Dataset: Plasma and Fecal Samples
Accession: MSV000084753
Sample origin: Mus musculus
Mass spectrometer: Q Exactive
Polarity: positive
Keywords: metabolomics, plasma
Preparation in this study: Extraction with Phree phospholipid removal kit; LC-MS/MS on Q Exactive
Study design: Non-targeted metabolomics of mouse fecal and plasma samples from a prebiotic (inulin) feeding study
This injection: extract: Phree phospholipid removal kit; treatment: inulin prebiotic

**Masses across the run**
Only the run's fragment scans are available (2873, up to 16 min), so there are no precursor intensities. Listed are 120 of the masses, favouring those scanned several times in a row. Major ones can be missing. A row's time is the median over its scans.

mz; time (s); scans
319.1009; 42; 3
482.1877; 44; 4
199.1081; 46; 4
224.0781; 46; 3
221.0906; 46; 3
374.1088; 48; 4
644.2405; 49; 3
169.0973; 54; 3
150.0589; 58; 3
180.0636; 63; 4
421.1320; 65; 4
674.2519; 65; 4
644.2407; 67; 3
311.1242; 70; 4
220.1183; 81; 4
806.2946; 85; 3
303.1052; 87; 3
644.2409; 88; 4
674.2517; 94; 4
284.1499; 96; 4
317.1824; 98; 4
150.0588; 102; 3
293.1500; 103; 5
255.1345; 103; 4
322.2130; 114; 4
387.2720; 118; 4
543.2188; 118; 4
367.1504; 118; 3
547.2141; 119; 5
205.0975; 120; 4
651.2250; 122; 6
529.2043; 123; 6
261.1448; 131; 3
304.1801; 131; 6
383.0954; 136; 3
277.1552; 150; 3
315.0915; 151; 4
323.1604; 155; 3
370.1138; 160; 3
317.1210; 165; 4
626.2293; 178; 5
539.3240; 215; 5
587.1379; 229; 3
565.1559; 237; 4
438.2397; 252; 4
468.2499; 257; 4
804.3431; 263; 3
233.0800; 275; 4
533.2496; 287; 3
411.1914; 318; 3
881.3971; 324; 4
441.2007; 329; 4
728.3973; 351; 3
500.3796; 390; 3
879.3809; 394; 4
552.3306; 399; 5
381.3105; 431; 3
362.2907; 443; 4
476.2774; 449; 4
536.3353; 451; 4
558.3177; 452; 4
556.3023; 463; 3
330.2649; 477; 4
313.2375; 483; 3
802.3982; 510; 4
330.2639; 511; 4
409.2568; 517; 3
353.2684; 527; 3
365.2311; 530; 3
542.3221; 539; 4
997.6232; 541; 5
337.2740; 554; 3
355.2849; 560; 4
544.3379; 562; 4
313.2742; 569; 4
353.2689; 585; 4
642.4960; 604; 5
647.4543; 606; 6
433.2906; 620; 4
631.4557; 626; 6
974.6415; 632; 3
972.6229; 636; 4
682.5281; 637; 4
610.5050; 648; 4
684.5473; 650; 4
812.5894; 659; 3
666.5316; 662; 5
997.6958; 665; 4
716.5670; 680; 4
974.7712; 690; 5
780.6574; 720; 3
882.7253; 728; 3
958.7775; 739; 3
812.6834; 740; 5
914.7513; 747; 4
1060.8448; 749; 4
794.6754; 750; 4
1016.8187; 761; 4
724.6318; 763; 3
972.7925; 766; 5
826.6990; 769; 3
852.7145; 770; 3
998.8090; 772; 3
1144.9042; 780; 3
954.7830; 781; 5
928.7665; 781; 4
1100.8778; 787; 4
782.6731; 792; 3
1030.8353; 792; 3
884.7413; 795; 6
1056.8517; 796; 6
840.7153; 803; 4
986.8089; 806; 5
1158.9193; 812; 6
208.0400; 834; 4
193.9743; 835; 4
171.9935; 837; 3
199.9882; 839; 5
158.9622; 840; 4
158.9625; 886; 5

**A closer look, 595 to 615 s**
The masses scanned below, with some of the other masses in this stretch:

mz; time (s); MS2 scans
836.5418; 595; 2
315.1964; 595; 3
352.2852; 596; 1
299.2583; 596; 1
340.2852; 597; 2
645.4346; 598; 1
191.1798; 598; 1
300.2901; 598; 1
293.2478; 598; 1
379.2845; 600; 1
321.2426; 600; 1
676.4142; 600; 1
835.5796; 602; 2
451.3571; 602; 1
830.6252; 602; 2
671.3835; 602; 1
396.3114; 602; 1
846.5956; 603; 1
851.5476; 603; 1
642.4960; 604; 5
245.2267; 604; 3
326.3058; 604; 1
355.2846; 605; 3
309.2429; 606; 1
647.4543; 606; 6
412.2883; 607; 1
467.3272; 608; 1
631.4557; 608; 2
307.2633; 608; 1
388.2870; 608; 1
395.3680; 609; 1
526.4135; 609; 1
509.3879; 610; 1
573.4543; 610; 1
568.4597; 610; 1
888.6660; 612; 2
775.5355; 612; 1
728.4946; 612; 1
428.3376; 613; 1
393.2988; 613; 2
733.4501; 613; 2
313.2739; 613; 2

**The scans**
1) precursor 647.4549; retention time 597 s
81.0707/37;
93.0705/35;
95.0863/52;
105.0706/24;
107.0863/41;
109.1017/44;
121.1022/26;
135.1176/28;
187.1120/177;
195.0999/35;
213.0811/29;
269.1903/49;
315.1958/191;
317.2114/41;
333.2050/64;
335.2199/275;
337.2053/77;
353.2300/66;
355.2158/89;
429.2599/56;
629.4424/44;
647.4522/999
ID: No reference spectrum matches. No formula scored well. Fragments with one fitting formula: 135.1176 C10H15+, 121.1022 C9H13+, 109.1017 C8H13+, 107.0863 C8H11+, 105.0706 C8H9+, 95.0863 C7H11+, 93.0705 C7H9+, 81.0707 C6H9+.

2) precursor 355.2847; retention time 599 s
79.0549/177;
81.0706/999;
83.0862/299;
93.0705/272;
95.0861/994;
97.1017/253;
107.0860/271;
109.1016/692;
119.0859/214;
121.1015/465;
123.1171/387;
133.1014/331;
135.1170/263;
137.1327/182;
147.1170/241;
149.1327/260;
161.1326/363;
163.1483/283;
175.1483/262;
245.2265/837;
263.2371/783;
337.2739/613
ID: Likely formula C21H38O4 ([M+H]+, ion C21H39O4+). Estimated probability 0.96.
Peak formulas, by exact mass: 337.2739 C21H37O3+ (loss of H2O); 263.2371 C18H31O+ (loss of C3H8O3); 245.2265 C18H29+; 175.1483 C13H19+; 163.1483 C12H19+; 161.1326 C12H17+; 149.1327 C11H17+; 147.1170 C11H15+; 137.1327 C10H17+; 135.1170 C10H15+; 133.1014 C10H13+; 123.1171 C9H15+; 121.1015 C9H13+; 119.0859 C9H11+; 109.1016 C8H13+; 107.0860 C8H11+; 97.1017 C7H13+; 95.0861 C7H11+; 93.0705 C7H9+; 83.0862 C6H11+; 81.0706 C6H9+; 79.0549 C6H7+

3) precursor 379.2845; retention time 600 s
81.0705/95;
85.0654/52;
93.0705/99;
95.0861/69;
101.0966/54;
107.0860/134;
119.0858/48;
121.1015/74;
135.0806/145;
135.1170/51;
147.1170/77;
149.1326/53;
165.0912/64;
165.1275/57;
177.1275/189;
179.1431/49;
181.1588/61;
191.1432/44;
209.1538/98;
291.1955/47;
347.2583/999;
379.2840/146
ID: Ion formula C23H39O4+; adduct and structure open. Estimated probability 0.99.
Peak formulas, by exact mass: 379.2840 C23H39O4+ (precursor); 347.2583 C22H35O3+ (loss of CH4O); 291.1955 C18H27O3+ (loss of C5H12O); 209.1538 C13H21O2+; 191.1432 C13H19O+; 181.1588 C12H21O+; 179.1431 C12H19O+; 177.1275 C12H17O+; 165.1275 C11H17O+; 165.0912 C10H13O2+; 149.1326 C11H17+; 147.1170 C11H15+; 135.1170 C10H15+; 135.0806 C9H11O+; 121.1015 C9H13+; 119.0858 C9H11+; 107.0860 C8H11+; 101.0966 C6H13O+; 95.0861 C7H11+; 93.0705 C7H9+; 85.0654 C5H9O+; 81.0705 C6H9+

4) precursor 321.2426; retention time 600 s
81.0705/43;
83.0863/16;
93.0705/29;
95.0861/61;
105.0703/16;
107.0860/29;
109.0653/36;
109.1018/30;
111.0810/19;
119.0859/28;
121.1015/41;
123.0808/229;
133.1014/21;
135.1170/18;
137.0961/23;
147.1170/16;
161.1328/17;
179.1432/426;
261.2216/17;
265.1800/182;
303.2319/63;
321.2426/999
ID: Tentatively the lipid FA 20:4;O (C20H32O3, [M+H]+). Estimated probability 0.52.
Peak formulas, by exact mass: 321.2426 C20H33O3+ (precursor); 303.2319 C20H31O2+ (loss of H2O); 265.1800 C16H25O3+ (loss of C4H8); 179.1432 C12H19O+; 161.1328 C12H17+; 137.0961 C9H13O+; 135.1170 C10H15+; 133.1014 C10H13+; 123.0808 C8H11O+; 121.1015 C9H13+; 119.0859 C9H11+; 111.0810 C7H11O+; 109.1018 C8H13+; 109.0653 C7H9O+; 107.0860 C8H11+; 95.0861 C7H11+; 93.0705 C7H9+; 81.0705 C6H9+

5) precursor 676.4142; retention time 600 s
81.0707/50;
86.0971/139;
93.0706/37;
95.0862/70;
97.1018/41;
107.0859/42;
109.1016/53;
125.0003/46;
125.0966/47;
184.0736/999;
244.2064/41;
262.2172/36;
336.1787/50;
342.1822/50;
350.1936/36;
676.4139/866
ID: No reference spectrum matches. No formula scored well. Fragments with one fitting formula: 109.1016 C8H13+, 95.0862 C7H11+, 86.0971 C5H12N+, 81.0707 C6H9+.

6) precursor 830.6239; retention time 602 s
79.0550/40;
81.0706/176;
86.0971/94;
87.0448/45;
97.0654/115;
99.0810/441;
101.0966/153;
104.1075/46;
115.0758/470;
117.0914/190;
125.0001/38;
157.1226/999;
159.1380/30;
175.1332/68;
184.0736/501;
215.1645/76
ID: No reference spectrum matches. No formula scored well. Fragments with one fitting formula: 117.0914 C6H13O2+, 115.0758 C6H11O2+, 101.0966 C6H13O+, 99.0810 C6H11O+, 97.0654 C6H9O+, 86.0971 C5H12N+, 81.0706 C6H9+.

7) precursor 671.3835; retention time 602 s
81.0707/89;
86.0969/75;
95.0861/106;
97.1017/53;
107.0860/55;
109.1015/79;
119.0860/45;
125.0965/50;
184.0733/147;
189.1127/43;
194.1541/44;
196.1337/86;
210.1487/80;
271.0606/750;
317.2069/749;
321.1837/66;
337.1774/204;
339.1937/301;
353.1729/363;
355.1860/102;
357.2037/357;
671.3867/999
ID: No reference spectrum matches. No formula scored well. Fragments with one fitting formula: 125.0965 C8H13O+, 119.0860 C9H11+, 109.1015 C8H13+, 107.0860 C8H11+, 97.1017 C7H13+, 95.0861 C7H11+, 86.0969 C5H12N+, 81.0707 C6H9+.

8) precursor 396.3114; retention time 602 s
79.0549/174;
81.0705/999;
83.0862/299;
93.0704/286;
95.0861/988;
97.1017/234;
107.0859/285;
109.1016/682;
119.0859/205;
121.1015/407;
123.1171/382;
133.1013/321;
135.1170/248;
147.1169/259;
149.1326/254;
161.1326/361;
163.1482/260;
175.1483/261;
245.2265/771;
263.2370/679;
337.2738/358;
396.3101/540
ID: Ion formula C23H42NO4+; adduct and structure open. Estimated probability 0.99.
Peak formulas, by exact mass: 396.3101 C23H42NO4+ (precursor); 337.2738 C21H37O3+ (loss of C2H5NO); 263.2370 C18H31O+; 245.2265 C18H29+; 175.1483 C13H19+; 163.1482 C12H19+; 161.1326 C12H17+; 149.1326 C11H17+; 147.1169 C11H15+; 135.1170 C10H15+; 133.1013 C10H13+; 123.1171 C9H15+; 121.1015 C9H13+; 119.0859 C9H11+; 109.1016 C8H13+; 107.0859 C8H11+; 97.1017 C7H13+; 95.0861 C7H11+; 93.0704 C7H9+; 83.0862 C6H11+; 81.0705 C6H9+; 79.0549 C6H7+

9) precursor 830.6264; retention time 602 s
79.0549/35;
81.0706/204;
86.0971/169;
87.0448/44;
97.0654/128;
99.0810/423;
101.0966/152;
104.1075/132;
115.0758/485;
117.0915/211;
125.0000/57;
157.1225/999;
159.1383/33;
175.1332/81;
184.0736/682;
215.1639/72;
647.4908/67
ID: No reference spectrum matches. No formula scored well. Fragments with one fitting formula: 117.0915 C6H13O2+, 115.0758 C6H11O2+, 104.1075 C5H14NO+, 101.0966 C6H13O+, 99.0810 C6H11O+, 97.0654 C6H9O+, 86.0971 C5H12N+, 81.0706 C6H9+.

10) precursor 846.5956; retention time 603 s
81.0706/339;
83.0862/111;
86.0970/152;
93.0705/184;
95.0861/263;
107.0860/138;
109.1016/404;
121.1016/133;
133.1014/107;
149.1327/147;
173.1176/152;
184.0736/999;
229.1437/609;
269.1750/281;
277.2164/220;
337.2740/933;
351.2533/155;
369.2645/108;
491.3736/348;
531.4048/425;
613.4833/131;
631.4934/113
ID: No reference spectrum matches. No formula scored well. Fragments with one fitting formula: 149.1327 C11H17+, 133.1014 C10H13+, 121.1016 C9H13+, 109.1016 C8H13+, 107.0860 C8H11+, 95.0861 C7H11+, 93.0705 C7H9+, 86.0970 C5H12N+, 83.0862 C6H11+, 81.0706 C6H9+.

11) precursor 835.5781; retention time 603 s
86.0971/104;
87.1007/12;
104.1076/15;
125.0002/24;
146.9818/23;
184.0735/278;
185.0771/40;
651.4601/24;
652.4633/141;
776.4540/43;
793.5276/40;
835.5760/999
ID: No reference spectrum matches. No formula scored well. Fragments with one fitting formula: 104.1076 C5H14NO+, 86.0971 C5H12N+.

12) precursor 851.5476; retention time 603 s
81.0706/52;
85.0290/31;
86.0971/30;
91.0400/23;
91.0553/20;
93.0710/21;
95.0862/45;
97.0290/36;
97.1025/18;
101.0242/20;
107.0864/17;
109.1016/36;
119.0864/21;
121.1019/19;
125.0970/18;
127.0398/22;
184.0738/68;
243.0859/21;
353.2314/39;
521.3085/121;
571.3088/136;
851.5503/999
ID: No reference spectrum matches. No formula scored well. Fragments with one fitting formula: 127.0398 C6H7O3+, 125.0970 C8H13O+, 121.1019 C9H13+, 119.0864 C9H11+, 109.1016 C8H13+, 107.0864 C8H11+, 101.0242 C4H5O3+, 97.0290 C5H5O2+, 95.0862 C7H11+, 91.0400 C3H7O3+, 86.0971 C5H12N+, 85.0290 C4H5O2+, 81.0706 C6H9+.

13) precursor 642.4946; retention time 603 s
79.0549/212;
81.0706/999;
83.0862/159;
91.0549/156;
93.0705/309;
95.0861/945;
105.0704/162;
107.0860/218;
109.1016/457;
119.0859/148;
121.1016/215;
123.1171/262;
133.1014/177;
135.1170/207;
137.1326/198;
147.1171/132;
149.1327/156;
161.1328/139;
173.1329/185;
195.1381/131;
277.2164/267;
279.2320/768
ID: Likely formula C36H64O8 ([M+NH4]+, ion C36H68NO8+). Estimated probability 0.79.
Peak formulas, by exact mass: 279.2320 C18H31O2+; 277.2164 C18H29O2+; 195.1381 C12H19O2+; 173.1329 C13H17+; 161.1328 C12H17+; 149.1327 C11H17+; 147.1171 C11H15+; 137.1326 C10H17+; 135.1170 C10H15+; 133.1014 C10H13+; 123.1171 C9H15+; 121.1016 C9H13+; 119.0859 C9H11+; 109.1016 C8H13+; 107.0860 C8H11+; 105.0704 C8H9+; 95.0861 C7H11+; 93.0705 C7H9+; 91.0549 C7H7+; 83.0862 C6H11+; 81.0706 C6H9+; 79.0549 C6H7+

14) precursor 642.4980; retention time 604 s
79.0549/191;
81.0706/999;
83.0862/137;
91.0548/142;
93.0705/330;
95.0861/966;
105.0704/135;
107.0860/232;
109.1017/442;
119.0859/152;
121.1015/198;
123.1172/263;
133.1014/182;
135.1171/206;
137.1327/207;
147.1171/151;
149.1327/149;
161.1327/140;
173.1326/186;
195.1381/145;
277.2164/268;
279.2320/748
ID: Likely formula C36H64O8 ([M+NH4]+, ion C36H68NO8+). Estimated probability 0.79.
Peak formulas, by exact mass: 279.2320 C18H31O2+; 277.2164 C18H29O2+; 195.1381 C12H19O2+; 173.1326 C13H17+; 161.1327 C12H17+; 149.1327 C11H17+; 147.1171 C11H15+; 137.1327 C10H17+; 135.1171 C10H15+; 133.1014 C10H13+; 123.1172 C9H15+; 121.1015 C9H13+; 119.0859 C9H11+; 109.1017 C8H13+; 107.0860 C8H11+; 105.0704 C8H9+; 95.0861 C7H11+; 93.0705 C7H9+; 91.0548 C7H7+; 83.0862 C6H11+; 81.0706 C6H9+; 79.0549 C6H7+

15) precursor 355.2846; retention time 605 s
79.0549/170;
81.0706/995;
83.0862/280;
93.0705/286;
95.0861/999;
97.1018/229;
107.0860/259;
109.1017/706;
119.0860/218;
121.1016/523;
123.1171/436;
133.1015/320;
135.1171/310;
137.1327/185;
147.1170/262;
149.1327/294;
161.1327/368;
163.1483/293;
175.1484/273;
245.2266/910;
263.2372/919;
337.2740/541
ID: Likely formula C21H38O4 ([M+H]+, ion C21H39O4+). Estimated probability 0.96.
Peak formulas, by exact mass: 337.2740 C21H37O3+ (loss of H2O); 263.2372 C18H31O+ (loss of C3H8O3); 245.2266 C18H29+; 175.1484 C13H19+; 163.1483 C12H19+; 161.1327 C12H17+; 149.1327 C11H17+; 147.1170 C11H15+; 137.1327 C10H17+; 135.1171 C10H15+; 133.1015 C10H13+; 123.1171 C9H15+; 121.1016 C9H13+; 119.0860 C9H11+; 109.1017 C8H13+; 107.0860 C8H11+; 97.1018 C7H13+; 95.0861 C7H11+; 93.0705 C7H9+; 83.0862 C6H11+; 81.0706 C6H9+; 79.0549 C6H7+

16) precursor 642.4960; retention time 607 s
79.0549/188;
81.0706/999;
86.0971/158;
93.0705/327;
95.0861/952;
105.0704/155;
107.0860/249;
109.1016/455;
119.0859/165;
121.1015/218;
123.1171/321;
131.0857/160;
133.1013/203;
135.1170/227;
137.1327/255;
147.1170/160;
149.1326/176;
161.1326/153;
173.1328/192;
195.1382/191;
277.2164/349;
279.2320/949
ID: Likely formula C36H64O8 ([M+NH4]+, ion C36H68NO8+). Estimated probability 0.79.
Peak formulas, by exact mass: 279.2320 C18H31O2+; 277.2164 C18H29O2+; 195.1382 C12H19O2+; 173.1328 C13H17+; 161.1326 C12H17+; 149.1326 C11H17+; 147.1170 C11H15+; 137.1327 C10H17+; 135.1170 C10H15+; 133.1013 C10H13+; 131.0857 C10H11+; 123.1171 C9H15+; 121.1015 C9H13+; 119.0859 C9H11+; 109.1016 C8H13+; 107.0860 C8H11+; 105.0704 C8H9+; 95.0861 C7H11+; 93.0705 C7H9+; 81.0706 C6H9+; 79.0549 C6H7+

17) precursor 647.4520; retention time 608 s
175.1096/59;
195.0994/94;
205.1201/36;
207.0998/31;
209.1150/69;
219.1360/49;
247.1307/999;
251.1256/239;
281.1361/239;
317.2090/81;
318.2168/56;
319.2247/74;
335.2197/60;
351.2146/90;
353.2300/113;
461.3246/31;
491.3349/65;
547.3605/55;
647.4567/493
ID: Likely formula C36H64O8 ([M+Na]+, ion C36H64NaO8+). A better scan would help confirm this. Estimated probability 0.82.
Peak formulas, by exact mass: 647.4567 C36H64NaO8+ (precursor); 547.3605 C30H52NaO7+; 491.3349 C27H48NaO6+; 353.2300 C18H34NaO5+; 351.2146 C18H32NaO5+; 335.2197 C18H32NaO4+; 319.2247 C18H32NaO3+; 317.2090 C18H30NaO3+; 281.1361 C13H22NaO5+; 251.1256 C12H20NaO4+; 247.1307 C13H20NaO3+; 219.1360 C12H20NaO2+; 209.1150 C10H18NaO3+; 195.0994 C9H16NaO3+; 175.1096 C10H16NaO+

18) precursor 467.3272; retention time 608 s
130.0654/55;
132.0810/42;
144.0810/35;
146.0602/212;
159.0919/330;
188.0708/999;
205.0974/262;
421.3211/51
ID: Tentatively the lipid FA 18:2 amide of tryptophan (C29H42N2O3, [M+H]+). Estimated probability 0.69.
Peak formulas, by exact mass: 421.3211 C28H41N2O+ (loss of CH2O2); 205.0974 C11H13N2O2+; 188.0708 C11H10NO2+; 159.0919 C10H11N2+; 146.0602 C9H8NO+; 132.0810 C9H10N+; 130.0654 C9H8N+

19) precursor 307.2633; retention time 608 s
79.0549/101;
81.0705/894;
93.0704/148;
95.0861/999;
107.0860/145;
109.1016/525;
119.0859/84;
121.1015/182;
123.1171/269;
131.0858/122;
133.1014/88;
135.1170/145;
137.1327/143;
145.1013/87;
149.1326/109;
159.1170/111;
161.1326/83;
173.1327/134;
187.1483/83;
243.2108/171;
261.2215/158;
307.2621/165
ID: Likely formula C20H34O2 ([M+H]+, ion C20H35O2+). Estimated probability 0.97.
Peak formulas, by exact mass: 307.2621 C20H35O2+ (precursor); 261.2215 C18H29O+ (loss of C2H6O); 243.2108 C18H27+; 161.1326 C12H17+; 159.1170 C12H15+; 149.1326 C11H17+; 145.1013 C11H13+; 137.1327 C10H17+; 135.1170 C10H15+; 133.1014 C10H13+; 131.0858 C10H11+; 123.1171 C9H15+; 121.1015 C9H13+; 119.0859 C9H11+; 109.1016 C8H13+; 107.0860 C8H11+; 95.0861 C7H11+; 93.0704 C7H9+; 81.0705 C6H9+; 79.0549 C6H7+

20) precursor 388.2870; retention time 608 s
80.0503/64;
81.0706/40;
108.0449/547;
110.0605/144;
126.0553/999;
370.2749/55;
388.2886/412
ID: Tentative composition C24H38NO3+. Estimated probability 0.83.
Peak formulas, by exact mass: 388.2886 C24H38NO3+ (precursor); 370.2749 C24H36NO2+ (loss of H2O); 126.0553 C6H8NO2+; 110.0605 C6H8NO+; 108.0449 C6H6NO+; 81.0706 C6H9+; 80.0503 C5H6N+

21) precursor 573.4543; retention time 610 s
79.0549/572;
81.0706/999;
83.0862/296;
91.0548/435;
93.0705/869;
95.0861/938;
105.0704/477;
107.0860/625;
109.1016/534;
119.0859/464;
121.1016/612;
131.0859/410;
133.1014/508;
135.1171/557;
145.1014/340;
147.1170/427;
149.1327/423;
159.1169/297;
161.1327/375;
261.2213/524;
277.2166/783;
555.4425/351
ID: Tentative composition C36H61O5+. A better scan would help confirm this. Estimated probability 0.69.
Peak formulas, by exact mass: 555.4425 C36H59O4+ (loss of H2O); 277.2166 C18H29O2+; 261.2213 C18H29O+; 161.1327 C12H17+; 159.1169 C12H15+; 149.1327 C11H17+; 147.1170 C11H15+; 145.1014 C11H13+; 135.1171 C10H15+; 133.1014 C10H13+; 131.0859 C10H11+; 121.1016 C9H13+; 119.0859 C9H11+; 109.1016 C8H13+; 107.0860 C8H11+; 105.0704 C8H9+; 95.0861 C7H11+; 93.0705 C7H9+; 91.0548 C7H7+; 83.0862 C6H11+; 81.0706 C6H9+; 79.0549 C6H7+

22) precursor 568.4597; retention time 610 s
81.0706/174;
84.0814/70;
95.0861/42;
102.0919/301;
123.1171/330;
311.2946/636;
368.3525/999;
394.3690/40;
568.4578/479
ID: Likely formula C33H61NO6 ([M+H]+, ion C33H62NO6+). Estimated probability 0.97.
Ranked candidates for C33H61NO6 [M+H]+: CCCCCCCCCCCCCCCCCC(=O)OCCN1C(C)(C)CC(OC(=O)CCC(=O)O)CC1(C)C (in silico) 22%; none of these 78%
Peak formulas, by exact mass: 568.4578 C33H62NO6+ (precursor); 368.3525 C23H46NO2+; 311.2946 C20H39O2+; 123.1171 C9H15+; 102.0919 C5H12NO+; 95.0861 C7H11+; 84.0814 C5H10N+; 81.0706 C6H9+

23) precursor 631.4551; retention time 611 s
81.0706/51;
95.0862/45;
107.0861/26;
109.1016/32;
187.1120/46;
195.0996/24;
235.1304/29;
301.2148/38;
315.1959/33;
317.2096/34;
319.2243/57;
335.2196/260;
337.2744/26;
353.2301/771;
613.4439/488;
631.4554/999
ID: Likely formula C36H64O7 ([M+Na]+, ion C36H64NaO7+). A better scan would help confirm this. Estimated probability 0.88.
Peak formulas, by exact mass: 631.4554 C36H64NaO7+ (precursor); 613.4439 C36H62NaO6+ (loss of H2O); 353.2301 C18H34NaO5+; 335.2196 C18H32NaO4+; 319.2243 C18H32NaO3+; 317.2096 C18H30NaO3+; 315.1959 C20H27O3+; 301.2148 C18H30NaO2+; 187.1120 C13H15O+; 109.1016 C8H13+; 95.0862 C7H11+; 81.0706 C6H9+

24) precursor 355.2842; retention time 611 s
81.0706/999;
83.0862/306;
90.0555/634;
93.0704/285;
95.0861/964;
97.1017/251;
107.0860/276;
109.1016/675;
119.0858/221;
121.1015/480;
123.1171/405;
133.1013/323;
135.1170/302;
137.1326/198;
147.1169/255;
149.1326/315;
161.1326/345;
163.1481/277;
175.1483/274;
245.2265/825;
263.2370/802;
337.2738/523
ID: Likely formula C21H38O4 ([M+H]+, ion C21H39O4+). Estimated probability 0.95.
Peak formulas, by exact mass: 337.2738 C21H37O3+ (loss of H2O); 263.2370 C18H31O+ (loss of C3H8O3); 245.2265 C18H29+; 175.1483 C13H19+; 163.1481 C12H19+; 161.1326 C12H17+; 149.1326 C11H17+; 147.1169 C11H15+; 137.1326 C10H17+; 135.1170 C10H15+; 133.1013 C10H13+; 123.1171 C9H15+; 121.1015 C9H13+; 119.0858 C9H11+; 109.1016 C8H13+; 107.0860 C8H11+; 97.1017 C7H13+; 95.0861 C7H11+; 93.0704 C7H9+; 83.0862 C6H11+; 81.0706 C6H9+

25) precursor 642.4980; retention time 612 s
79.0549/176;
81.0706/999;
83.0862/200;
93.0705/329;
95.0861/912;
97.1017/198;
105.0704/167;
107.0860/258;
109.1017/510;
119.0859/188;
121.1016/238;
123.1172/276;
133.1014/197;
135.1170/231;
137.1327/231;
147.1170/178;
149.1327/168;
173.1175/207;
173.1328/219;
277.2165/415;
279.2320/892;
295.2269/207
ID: Likely formula C36H64O8 ([M+NH4]+, ion C36H68NO8+). Estimated probability 0.79.
Peak formulas, by exact mass: 295.2269 C18H31O3+; 279.2320 C18H31O2+; 277.2165 C18H29O2+; 173.1328 C13H17+; 173.1175 C9H17O3+; 149.1327 C11H17+; 147.1170 C11H15+; 137.1327 C10H17+; 135.1170 C10H15+; 133.1014 C10H13+; 123.1172 C9H15+; 121.1016 C9H13+; 119.0859 C9H11+; 109.1017 C8H13+; 107.0860 C8H11+; 105.0704 C8H9+; 97.1017 C7H13+; 95.0861 C7H11+; 93.0705 C7H9+; 83.0862 C6H11+; 81.0706 C6H9+; 79.0549 C6H7+

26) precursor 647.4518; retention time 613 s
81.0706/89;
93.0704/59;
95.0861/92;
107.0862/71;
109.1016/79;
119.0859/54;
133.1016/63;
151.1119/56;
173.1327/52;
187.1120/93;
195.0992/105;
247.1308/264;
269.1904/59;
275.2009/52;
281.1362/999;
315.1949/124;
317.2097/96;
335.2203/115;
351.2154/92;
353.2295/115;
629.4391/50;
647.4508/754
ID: Likely formula C36H64O8 ([M+Na]+, ion C36H64NaO8+). A better scan would help confirm this. Estimated probability 0.83.
Peak formulas, by exact mass: 647.4508 C36H64NaO8+ (precursor); 629.4391 C36H62NaO7+ (loss of H2O); 353.2295 C18H34NaO5+; 351.2154 C18H32NaO5+; 335.2203 C18H32NaO4+; 317.2097 C18H30NaO3+; 281.1362 C13H22NaO5+; 275.2009 C18H27O2+; 269.1904 C19H25O+; 247.1308 C13H20NaO3+; 195.0992 C9H16NaO3+; 187.1120 C13H15O+; 173.1327 C13H17+; 151.1119 C10H15O+; 133.1016 C10H13+; 119.0859 C9H11+; 109.1016 C8H13+; 107.0862 C8H11+; 95.0861 C7H11+; 93.0704 C7H9+; 81.0706 C6H9+

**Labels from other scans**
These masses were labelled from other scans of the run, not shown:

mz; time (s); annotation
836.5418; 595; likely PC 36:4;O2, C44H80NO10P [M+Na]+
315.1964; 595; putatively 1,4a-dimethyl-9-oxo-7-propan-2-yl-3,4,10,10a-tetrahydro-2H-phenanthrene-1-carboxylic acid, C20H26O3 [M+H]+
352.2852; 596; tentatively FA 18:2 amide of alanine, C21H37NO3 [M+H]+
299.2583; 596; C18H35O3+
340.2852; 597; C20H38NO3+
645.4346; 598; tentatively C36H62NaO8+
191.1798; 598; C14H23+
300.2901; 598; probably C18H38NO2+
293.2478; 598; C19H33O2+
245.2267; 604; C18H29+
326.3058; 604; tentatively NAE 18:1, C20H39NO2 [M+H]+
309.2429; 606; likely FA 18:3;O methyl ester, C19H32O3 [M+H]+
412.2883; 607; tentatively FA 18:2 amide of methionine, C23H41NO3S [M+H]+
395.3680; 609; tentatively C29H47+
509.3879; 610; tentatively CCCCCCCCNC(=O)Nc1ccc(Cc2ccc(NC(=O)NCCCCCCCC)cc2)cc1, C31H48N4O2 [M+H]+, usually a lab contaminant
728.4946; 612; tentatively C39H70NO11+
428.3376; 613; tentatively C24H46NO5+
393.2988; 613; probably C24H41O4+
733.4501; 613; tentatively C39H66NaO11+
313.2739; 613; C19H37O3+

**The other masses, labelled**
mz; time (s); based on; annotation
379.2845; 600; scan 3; C23H39O4+
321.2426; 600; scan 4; tentatively FA 20:4;O, C20H32O3 [M+H]+
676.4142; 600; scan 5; unknown
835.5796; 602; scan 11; unknown
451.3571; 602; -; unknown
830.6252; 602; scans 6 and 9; unknown
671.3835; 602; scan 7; unknown
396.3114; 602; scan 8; C23H42NO4+
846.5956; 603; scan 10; unknown
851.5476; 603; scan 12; unknown
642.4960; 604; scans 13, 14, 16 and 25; probably C36H64O8 [M+NH4]+
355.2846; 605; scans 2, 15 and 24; probably C21H38O4 [M+H]+
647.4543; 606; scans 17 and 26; probably C36H64O8 [M+Na]+
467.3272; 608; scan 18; tentatively FA 18:2 amide of tryptophan, C29H42N2O3 [M+H]+
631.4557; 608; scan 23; probably C36H64O7 [M+Na]+
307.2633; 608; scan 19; probably C20H34O2 [M+H]+
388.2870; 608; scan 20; tentatively C24H38NO3+
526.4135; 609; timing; probably [M+NH4]+ of the molecule that gives 509.3879 (C31H48N4O2), usually a lab contaminant
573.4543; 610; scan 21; tentatively C36H61O5+
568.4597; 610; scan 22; probably C33H61NO6 [M+H]+
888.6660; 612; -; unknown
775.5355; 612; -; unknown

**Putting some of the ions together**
- At 610 s, 2 masses probably come from one molecule, tentatively CCCCCCCCNC(=O)Nc1ccc(Cc2ccc(NC(=O)NCCCCCCCC)cc2)cc1 (C31H48N4O2), usually a lab contaminant: 509.3879 [M+H]+ and 526.4135 [M+NH4]+.